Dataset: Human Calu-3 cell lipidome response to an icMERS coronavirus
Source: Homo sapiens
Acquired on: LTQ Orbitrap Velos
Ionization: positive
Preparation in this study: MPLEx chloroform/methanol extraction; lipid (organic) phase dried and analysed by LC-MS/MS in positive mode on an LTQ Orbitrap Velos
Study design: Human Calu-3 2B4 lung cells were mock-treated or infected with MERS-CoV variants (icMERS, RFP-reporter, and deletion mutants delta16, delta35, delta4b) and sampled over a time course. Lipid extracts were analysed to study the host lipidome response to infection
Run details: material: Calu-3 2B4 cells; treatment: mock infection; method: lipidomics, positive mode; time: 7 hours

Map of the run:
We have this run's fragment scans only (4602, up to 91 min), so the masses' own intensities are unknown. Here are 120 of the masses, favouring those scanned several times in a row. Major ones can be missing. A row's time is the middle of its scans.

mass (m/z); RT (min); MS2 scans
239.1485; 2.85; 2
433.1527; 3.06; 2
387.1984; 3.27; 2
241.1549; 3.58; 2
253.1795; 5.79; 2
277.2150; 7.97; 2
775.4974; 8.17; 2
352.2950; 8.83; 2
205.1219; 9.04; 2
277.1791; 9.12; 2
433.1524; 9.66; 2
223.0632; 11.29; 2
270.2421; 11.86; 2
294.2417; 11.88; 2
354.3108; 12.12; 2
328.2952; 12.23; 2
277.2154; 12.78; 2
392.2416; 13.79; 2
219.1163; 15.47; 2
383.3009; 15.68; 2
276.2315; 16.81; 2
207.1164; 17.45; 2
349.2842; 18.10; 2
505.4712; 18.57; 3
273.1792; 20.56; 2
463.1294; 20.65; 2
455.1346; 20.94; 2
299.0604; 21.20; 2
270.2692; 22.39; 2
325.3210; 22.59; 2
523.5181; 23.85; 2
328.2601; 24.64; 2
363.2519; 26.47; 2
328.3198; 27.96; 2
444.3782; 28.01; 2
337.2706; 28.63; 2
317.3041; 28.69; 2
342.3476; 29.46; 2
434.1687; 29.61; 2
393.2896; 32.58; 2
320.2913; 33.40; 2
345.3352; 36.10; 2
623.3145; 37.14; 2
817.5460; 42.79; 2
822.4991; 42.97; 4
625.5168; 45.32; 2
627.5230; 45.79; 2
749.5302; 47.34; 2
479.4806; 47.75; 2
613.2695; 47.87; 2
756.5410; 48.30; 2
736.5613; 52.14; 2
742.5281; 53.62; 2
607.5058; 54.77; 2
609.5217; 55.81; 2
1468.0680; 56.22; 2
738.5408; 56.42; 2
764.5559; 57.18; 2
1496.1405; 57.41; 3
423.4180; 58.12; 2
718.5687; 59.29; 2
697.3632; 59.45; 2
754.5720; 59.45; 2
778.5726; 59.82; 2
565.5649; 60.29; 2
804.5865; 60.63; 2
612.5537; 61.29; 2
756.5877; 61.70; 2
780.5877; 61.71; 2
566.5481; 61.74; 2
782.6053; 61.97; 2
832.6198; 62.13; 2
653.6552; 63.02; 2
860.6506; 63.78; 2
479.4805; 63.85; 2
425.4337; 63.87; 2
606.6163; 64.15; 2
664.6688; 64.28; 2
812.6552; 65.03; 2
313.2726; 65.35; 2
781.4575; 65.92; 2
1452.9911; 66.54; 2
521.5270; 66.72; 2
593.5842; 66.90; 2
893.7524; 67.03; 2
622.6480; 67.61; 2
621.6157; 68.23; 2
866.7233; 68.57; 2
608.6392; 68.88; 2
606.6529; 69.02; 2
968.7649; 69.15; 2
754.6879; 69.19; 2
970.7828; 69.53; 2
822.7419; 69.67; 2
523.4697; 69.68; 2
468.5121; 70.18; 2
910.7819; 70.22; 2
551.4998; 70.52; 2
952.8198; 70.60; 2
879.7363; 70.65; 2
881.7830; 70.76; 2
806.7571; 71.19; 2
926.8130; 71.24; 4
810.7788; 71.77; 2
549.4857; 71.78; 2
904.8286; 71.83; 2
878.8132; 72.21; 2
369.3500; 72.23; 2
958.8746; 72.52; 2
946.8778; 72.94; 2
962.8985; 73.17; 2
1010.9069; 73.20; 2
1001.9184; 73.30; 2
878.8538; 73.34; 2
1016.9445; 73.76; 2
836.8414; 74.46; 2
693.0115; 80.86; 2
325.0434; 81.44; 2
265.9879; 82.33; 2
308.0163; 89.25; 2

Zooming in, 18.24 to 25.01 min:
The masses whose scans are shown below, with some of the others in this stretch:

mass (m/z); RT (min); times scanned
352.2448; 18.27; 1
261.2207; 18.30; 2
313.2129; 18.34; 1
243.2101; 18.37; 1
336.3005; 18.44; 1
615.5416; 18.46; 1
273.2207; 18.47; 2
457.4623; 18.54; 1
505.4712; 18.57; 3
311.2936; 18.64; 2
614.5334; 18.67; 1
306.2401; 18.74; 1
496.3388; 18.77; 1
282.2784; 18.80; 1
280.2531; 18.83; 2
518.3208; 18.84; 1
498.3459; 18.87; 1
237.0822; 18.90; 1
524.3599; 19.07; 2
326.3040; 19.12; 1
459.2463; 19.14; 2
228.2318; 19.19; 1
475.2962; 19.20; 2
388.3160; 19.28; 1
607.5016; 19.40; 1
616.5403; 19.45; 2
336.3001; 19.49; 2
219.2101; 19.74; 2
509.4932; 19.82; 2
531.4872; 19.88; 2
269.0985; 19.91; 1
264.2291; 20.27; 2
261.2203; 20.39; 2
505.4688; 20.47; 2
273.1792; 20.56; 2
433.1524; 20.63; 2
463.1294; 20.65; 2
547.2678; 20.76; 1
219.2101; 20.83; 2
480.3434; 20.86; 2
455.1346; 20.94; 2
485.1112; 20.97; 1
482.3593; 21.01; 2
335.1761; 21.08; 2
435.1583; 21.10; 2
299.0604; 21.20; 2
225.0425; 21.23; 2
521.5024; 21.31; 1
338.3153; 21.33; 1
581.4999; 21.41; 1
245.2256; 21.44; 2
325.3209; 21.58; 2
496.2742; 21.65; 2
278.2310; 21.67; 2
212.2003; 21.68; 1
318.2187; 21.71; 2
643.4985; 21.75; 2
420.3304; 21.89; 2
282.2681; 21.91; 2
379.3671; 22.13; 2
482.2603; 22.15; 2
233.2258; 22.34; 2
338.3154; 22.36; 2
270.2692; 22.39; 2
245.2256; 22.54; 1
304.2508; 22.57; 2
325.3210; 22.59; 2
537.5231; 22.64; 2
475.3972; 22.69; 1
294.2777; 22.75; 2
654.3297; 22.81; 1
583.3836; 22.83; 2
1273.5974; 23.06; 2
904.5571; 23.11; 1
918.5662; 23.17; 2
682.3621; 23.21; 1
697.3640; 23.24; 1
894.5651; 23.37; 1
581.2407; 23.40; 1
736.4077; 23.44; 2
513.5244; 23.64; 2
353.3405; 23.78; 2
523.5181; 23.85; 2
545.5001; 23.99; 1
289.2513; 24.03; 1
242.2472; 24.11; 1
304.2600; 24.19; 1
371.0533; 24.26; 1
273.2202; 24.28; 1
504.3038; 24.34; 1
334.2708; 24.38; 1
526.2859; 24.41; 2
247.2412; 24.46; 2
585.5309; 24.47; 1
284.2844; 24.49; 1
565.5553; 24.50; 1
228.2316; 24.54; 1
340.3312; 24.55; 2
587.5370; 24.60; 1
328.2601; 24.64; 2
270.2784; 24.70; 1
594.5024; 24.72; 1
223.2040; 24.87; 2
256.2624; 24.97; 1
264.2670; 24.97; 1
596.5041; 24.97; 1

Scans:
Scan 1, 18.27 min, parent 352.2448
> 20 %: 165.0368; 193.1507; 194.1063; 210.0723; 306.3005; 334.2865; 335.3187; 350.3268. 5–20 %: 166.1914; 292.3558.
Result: Ion formula probably C18H35NNaO4+. A better scan would help confirm this. Much of the strong signal is not assigned to this ion.

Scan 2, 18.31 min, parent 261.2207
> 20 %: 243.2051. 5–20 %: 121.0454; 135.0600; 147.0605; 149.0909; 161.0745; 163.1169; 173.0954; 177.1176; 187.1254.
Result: Ion formula probably C18H29O+. A better scan would help confirm this. Much of the strong signal is not assigned to this ion.

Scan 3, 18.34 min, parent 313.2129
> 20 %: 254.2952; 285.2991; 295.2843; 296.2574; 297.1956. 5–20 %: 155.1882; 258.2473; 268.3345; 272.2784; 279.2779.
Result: Ion formula probably C19H30NaO2+. Another ion of the same compound would help confirm this.

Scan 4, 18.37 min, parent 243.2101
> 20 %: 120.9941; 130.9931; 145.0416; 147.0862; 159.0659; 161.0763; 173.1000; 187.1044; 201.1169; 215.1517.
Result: Ion formula C18H27+; adduct and structure open. Another ion of the same compound would help confirm this. Much of the strong signal is not assigned to this ion.

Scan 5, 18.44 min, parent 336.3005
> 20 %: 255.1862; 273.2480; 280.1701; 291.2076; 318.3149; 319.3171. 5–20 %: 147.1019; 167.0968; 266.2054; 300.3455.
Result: Not annotated.

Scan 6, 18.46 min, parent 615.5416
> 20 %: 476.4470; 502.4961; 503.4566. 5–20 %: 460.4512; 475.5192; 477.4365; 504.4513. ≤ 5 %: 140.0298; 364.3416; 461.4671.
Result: Likely inorganic or metal-containing ion. A better scan would help confirm this.

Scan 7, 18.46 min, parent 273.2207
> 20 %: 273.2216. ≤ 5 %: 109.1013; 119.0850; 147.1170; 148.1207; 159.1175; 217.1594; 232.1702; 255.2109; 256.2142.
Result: Ion C19H29O+, likely [M+H]+ of C19H28O; structure open.
Assigned peaks: 109.1013: C8H13+ | 119.0850: C9H11+ | 147.1170: C11H15+ | 159.1175: C12H15+ | 217.1594: C15H21O+ (C4H8 lost) | 255.2109: C19H27+ (H2O lost) | 273.2216: C19H29O+ precursor

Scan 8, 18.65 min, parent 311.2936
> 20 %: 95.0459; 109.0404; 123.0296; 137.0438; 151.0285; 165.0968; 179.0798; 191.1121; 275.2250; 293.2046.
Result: Ion formula probably C20H39O2+. Much of the strong signal is not assigned to this ion.

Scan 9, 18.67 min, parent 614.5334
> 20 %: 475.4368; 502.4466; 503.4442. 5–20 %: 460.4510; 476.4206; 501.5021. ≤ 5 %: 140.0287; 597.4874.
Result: Likely inorganic or metal-containing ion. A better scan would help confirm this.

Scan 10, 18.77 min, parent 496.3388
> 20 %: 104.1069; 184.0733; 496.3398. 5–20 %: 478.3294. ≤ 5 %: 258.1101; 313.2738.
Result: LPC 16:0, C24H50NO7P, [M+H]+; lysophosphatidylcholine by its class-specific fragments.
Assigned peaks: 104.1069: C5H14NO+ | 184.0733: C5H15NO4P+ | 478.3294: C24H49NO6P+ (H2O lost) | 496.3398: C24H51NO7P+ precursor

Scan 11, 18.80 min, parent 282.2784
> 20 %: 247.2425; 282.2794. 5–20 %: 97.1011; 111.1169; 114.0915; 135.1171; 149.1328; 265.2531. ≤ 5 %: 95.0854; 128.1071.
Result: Tentatively the lipid FA 18:1 amide (C18H35NO, [M+H]+).
Assigned peaks: 95.0854: C7H11+ | 97.1011: C7H13+ | 111.1169: C8H15+ | 114.0915: C6H12NO+ | 128.1071: C7H14NO+ | 135.1171: C10H15+ | 149.1328: C11H17+ | 247.2425: C18H31+ (H2O + NH3 lost) | 265.2531: C18H33O+ (NH3 lost) | 282.2794: C18H36NO+ precursor

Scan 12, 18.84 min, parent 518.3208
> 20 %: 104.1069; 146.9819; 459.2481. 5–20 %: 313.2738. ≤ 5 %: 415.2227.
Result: Appears at about the same time as scan 10, and the two masses fit one molecule, C24H50NO7P, as [M+H]+ there and [M+Na]+ here. [M+Na]+ of LPC 16:0, C24H50NO7P; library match, given at the level the spectrum supports. Branching and the place of the chain on the backbone are not determined.
Assigned peaks: 104.1069: C5H14NO+ | 146.9819: C2H5NaO4P+ | 313.2738: C19H37O3+ | 415.2227: C19H37NaO6P+ | 459.2481: C21H41NaO7P+ (C3H9N lost)

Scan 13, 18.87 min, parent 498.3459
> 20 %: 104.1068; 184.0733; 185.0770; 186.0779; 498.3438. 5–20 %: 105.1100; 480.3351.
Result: Ion formula probably C24H51NO7P+. What was isolated is the M+2 isotope of that ion.

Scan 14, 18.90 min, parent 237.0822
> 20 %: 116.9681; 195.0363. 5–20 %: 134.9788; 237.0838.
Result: Likely inorganic or metal-containing ion.

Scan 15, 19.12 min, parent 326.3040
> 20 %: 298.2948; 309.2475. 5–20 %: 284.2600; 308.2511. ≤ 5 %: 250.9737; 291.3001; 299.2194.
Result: Ion formula probably C20H40NO2+. A better scan would help confirm this. Much of the strong signal is not assigned to this ion.

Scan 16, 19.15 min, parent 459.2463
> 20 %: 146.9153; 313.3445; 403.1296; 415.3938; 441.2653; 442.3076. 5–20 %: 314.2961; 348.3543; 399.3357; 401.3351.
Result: Ion formula probably C21H41NaO7P+. A better scan would help confirm this.

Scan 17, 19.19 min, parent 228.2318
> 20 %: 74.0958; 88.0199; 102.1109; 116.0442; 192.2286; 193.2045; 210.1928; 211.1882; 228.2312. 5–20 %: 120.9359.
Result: Ion formula probably C14H30NO+. A better scan would help confirm this. Much of the strong signal is not assigned to this ion.

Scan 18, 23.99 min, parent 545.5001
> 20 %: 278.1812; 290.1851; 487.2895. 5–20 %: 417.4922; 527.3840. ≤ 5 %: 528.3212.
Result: Ion formula probably C33H66N2NaO2+. Another ion of the same compound would help confirm this. Much of the strong signal is not assigned to this ion.

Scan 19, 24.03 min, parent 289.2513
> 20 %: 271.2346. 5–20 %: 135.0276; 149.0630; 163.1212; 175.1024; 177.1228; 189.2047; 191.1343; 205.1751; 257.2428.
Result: Ion formula C20H33O+; adduct and structure open. A better scan would help confirm this. Much of the strong signal is not assigned to this ion.

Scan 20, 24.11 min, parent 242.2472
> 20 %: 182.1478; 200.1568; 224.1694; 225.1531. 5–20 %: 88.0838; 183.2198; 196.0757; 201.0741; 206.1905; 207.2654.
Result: Ion formula probably C15H32NO+. A better scan would help confirm this. Much of the strong signal is not assigned to this ion.

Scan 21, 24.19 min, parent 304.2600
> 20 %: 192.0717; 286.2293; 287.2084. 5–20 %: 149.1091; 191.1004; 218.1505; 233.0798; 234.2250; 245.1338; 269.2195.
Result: Ion formula C18H35NNaO+; adduct and structure open. Another ion of the same compound would help confirm this. Much of the strong signal is not assigned to this ion.

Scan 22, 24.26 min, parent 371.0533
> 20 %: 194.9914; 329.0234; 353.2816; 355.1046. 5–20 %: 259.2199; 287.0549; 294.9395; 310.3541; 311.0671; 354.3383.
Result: Likely metal adduct ion. A better scan would help confirm this.

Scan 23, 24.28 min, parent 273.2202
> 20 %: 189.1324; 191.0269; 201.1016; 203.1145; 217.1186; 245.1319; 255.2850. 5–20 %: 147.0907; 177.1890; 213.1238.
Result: Ion formula probably C19H29O+. Possibly formed in the source. Much of the strong signal is not assigned to this ion.

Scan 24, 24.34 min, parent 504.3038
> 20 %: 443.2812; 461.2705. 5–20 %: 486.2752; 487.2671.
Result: Ion formula probably C23H48NNaO7P+.

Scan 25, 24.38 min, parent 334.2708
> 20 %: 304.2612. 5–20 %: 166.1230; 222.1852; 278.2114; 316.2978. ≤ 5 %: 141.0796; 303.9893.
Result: Neutral losses: CH2O to 304.2612.

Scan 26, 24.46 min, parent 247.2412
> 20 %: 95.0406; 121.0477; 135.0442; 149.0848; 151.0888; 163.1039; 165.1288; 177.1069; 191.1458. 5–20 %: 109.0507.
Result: Ion formula C18H31+; adduct and structure open. A better scan would help confirm this. Much of the strong signal is not assigned to this ion.

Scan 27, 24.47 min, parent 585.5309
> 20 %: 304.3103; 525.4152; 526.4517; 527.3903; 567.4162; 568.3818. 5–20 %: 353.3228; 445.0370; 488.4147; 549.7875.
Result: Ion formula C36H70N2NaO2+; adduct and structure open. Another ion of the same compound would help confirm this.

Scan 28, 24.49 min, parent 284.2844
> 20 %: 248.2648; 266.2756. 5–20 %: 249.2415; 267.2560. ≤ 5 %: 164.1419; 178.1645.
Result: Neutral losses: H2O to 266.2756, 2 H2O to 248.2648.

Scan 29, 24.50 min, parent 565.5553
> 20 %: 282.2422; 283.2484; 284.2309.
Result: Ion formula probably C36H71N2O2+. What was isolated is the M+2 isotope of that ion.

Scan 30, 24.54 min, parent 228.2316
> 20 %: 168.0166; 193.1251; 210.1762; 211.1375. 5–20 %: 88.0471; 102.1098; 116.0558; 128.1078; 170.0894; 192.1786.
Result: Ion formula probably C14H30NO+. Much of the strong signal is not assigned to this ion.

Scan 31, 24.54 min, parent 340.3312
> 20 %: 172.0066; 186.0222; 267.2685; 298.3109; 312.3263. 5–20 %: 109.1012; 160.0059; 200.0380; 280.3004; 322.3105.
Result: Candidate ion formulas, none certain: C20H42N3O+ 0.28. Fragments with one fitting formula: 109.1012 C8H13+.

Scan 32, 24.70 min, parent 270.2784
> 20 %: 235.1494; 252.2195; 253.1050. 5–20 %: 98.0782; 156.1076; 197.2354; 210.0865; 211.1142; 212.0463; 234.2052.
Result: Ion formula probably C17H36NO+. A better scan would help confirm this.

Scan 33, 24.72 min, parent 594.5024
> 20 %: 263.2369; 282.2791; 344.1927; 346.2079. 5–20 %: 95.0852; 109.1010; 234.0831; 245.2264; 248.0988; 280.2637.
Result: Fragments with one fitting formula: 109.1010 C8H13+, 95.0852 C7H11+.

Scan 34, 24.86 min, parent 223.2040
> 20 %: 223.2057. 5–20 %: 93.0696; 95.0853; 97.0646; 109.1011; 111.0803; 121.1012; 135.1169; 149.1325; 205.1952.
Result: Ion C15H27O+, likely [M+H]+ of C15H26O; structure open.
Assigned peaks: 93.0696: C7H9+ | 95.0853: C7H11+ | 97.0646: C6H9O+ | 109.1011: C8H13+ | 111.0803: C7H11O+ | 121.1012: C9H13+ | 135.1169: C10H15+ (C5H12O lost) | 149.1325: C11H17+ (C4H10O lost) | 205.1952: C15H25+ (H2O lost) | 223.2057: C15H27O+ precursor

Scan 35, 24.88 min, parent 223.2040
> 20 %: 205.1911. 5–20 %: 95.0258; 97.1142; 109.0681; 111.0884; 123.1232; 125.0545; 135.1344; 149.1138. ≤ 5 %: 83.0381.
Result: Ion formula C15H27O+; adduct and structure open. A better scan would help confirm this.

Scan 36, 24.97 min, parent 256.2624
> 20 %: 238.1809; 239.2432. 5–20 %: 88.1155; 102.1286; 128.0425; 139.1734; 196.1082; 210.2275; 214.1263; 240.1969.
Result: Ion formula probably C16H34NO+. A better scan would help confirm this. Much of the strong signal is not assigned to this ion.

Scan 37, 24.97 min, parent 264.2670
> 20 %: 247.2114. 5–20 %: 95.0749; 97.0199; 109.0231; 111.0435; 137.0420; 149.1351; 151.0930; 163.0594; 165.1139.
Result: Ion formula probably C18H34N+. A better scan would help confirm this. Much of the strong signal is not assigned to this ion.

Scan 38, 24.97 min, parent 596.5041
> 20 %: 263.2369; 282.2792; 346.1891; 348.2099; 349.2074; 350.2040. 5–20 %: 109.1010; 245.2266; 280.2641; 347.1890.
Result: Fragments with one fitting formula: 109.1010 C8H13+.

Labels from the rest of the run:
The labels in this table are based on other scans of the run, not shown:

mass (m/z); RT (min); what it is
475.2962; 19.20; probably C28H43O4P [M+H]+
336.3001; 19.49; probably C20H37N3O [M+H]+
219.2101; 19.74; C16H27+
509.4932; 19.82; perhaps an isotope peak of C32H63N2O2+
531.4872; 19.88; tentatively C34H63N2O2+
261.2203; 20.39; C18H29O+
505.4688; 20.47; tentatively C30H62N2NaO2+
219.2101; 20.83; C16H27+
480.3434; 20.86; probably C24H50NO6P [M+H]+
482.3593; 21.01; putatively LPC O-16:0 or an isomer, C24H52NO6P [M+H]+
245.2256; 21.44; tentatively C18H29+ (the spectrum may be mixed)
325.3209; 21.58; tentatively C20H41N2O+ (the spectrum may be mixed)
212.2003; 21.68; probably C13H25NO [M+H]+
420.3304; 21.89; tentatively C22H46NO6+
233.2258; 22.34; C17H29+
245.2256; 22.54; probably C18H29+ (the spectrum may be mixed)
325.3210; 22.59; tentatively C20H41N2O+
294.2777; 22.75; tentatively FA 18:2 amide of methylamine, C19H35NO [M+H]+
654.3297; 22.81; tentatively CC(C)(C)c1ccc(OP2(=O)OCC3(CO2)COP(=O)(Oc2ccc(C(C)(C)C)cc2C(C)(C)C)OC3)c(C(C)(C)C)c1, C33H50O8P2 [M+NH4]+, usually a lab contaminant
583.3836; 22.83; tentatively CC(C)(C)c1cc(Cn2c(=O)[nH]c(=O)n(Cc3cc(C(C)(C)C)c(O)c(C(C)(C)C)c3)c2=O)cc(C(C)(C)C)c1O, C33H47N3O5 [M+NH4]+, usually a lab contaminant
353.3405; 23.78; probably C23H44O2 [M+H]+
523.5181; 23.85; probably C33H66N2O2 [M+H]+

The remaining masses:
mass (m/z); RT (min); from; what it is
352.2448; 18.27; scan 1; tentatively C18H35NNaO4+ (the spectrum may be mixed)
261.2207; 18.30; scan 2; tentatively C18H29O+ (the spectrum may be mixed)
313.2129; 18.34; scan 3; tentatively C19H30NaO2+
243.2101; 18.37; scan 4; probably C18H27+ (the spectrum may be mixed)
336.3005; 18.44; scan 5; not assigned
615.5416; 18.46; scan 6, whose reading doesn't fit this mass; not assigned
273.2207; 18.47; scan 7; probably C19H28O [M+H]+
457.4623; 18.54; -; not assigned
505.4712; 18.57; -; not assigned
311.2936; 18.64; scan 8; tentatively C20H39O2+ (the spectrum may be mixed)
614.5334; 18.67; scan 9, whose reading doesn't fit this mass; not assigned
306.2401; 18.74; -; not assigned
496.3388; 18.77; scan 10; LPC 16:0, C24H50NO7P [M+H]+
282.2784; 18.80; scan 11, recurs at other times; tentatively FA 18:1 amide, C18H35NO [M+H]+, usually a lab contaminant (perhaps background, or a peak's tail)
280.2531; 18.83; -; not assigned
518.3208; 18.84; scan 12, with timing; probably [M+Na]+ of the molecule that gives 496.3388 (LPC 16:0)
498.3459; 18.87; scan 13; perhaps an isotope peak of C24H51NO7P+
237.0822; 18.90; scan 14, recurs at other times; probably an inorganic or metal-containing ion (perhaps background, or a peak's tail)
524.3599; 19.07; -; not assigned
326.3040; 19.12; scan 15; tentatively C20H40NO2+ (the spectrum may be mixed)
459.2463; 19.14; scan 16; tentatively C21H41NaO7P+
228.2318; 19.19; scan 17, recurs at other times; tentatively C14H30NO+ (the spectrum may be mixed) (perhaps background, or a peak's tail)
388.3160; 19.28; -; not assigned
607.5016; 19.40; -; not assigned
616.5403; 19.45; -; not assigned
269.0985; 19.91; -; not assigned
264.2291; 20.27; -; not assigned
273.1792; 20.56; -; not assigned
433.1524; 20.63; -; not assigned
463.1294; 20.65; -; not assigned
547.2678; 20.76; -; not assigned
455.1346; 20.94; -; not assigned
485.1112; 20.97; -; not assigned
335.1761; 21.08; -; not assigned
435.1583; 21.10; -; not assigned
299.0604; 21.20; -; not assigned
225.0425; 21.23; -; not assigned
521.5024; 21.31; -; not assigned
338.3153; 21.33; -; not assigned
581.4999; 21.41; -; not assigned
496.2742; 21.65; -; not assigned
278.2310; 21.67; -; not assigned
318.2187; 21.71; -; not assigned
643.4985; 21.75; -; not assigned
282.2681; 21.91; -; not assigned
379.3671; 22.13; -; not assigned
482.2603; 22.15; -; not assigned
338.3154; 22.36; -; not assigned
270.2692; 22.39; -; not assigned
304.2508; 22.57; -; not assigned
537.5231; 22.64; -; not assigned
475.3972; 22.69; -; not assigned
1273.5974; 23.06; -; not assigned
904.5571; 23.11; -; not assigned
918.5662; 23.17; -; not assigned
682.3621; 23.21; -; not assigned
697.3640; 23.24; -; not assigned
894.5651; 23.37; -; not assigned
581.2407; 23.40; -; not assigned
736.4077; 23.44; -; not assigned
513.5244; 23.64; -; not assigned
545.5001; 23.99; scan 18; tentatively C33H66N2NaO2+ (the spectrum may be mixed)
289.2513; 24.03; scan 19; probably C20H33O+ (the spectrum may be mixed)
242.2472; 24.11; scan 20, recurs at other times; tentatively C15H32NO+ (the spectrum may be mixed) (perhaps background, or a peak's tail)
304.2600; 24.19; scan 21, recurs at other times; probably C18H35NNaO+ (the spectrum may be mixed) (perhaps background, or a peak's tail)
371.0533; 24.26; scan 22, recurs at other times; probably a metal adduct ion (perhaps background, or a peak's tail)
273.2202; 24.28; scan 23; tentatively C19H29O+ (the spectrum may be mixed)
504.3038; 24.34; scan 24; tentatively C23H48NNaO7P+
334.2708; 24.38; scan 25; not assigned
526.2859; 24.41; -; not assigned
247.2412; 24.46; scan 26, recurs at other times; probably C18H31+ (the spectrum may be mixed) (perhaps background, or a peak's tail)
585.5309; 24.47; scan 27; probably C36H70N2NaO2+
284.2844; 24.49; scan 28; not assigned
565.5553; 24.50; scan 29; perhaps an isotope peak of C36H71N2O2+
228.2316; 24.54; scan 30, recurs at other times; tentatively C14H30NO+ (the spectrum may be mixed) (perhaps background, or a peak's tail)
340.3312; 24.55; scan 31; not assigned
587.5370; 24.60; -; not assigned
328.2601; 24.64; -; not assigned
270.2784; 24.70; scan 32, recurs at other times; tentatively C17H36NO+ (perhaps background, or a peak's tail)
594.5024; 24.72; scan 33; not assigned
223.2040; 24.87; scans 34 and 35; probably C15H26O [M+H]+
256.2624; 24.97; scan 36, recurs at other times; tentatively C16H34NO+ (the spectrum may be mixed) (perhaps background, or a peak's tail)
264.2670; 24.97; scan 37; tentatively C18H34N+ (the spectrum may be mixed)
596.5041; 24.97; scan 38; not assigned

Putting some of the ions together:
- At 18.77 min, 2 masses probably come from one molecule, LPC 16:0 (C24H50NO7P): 496.3388 [M+H]+ and 518.3208 [M+Na]+.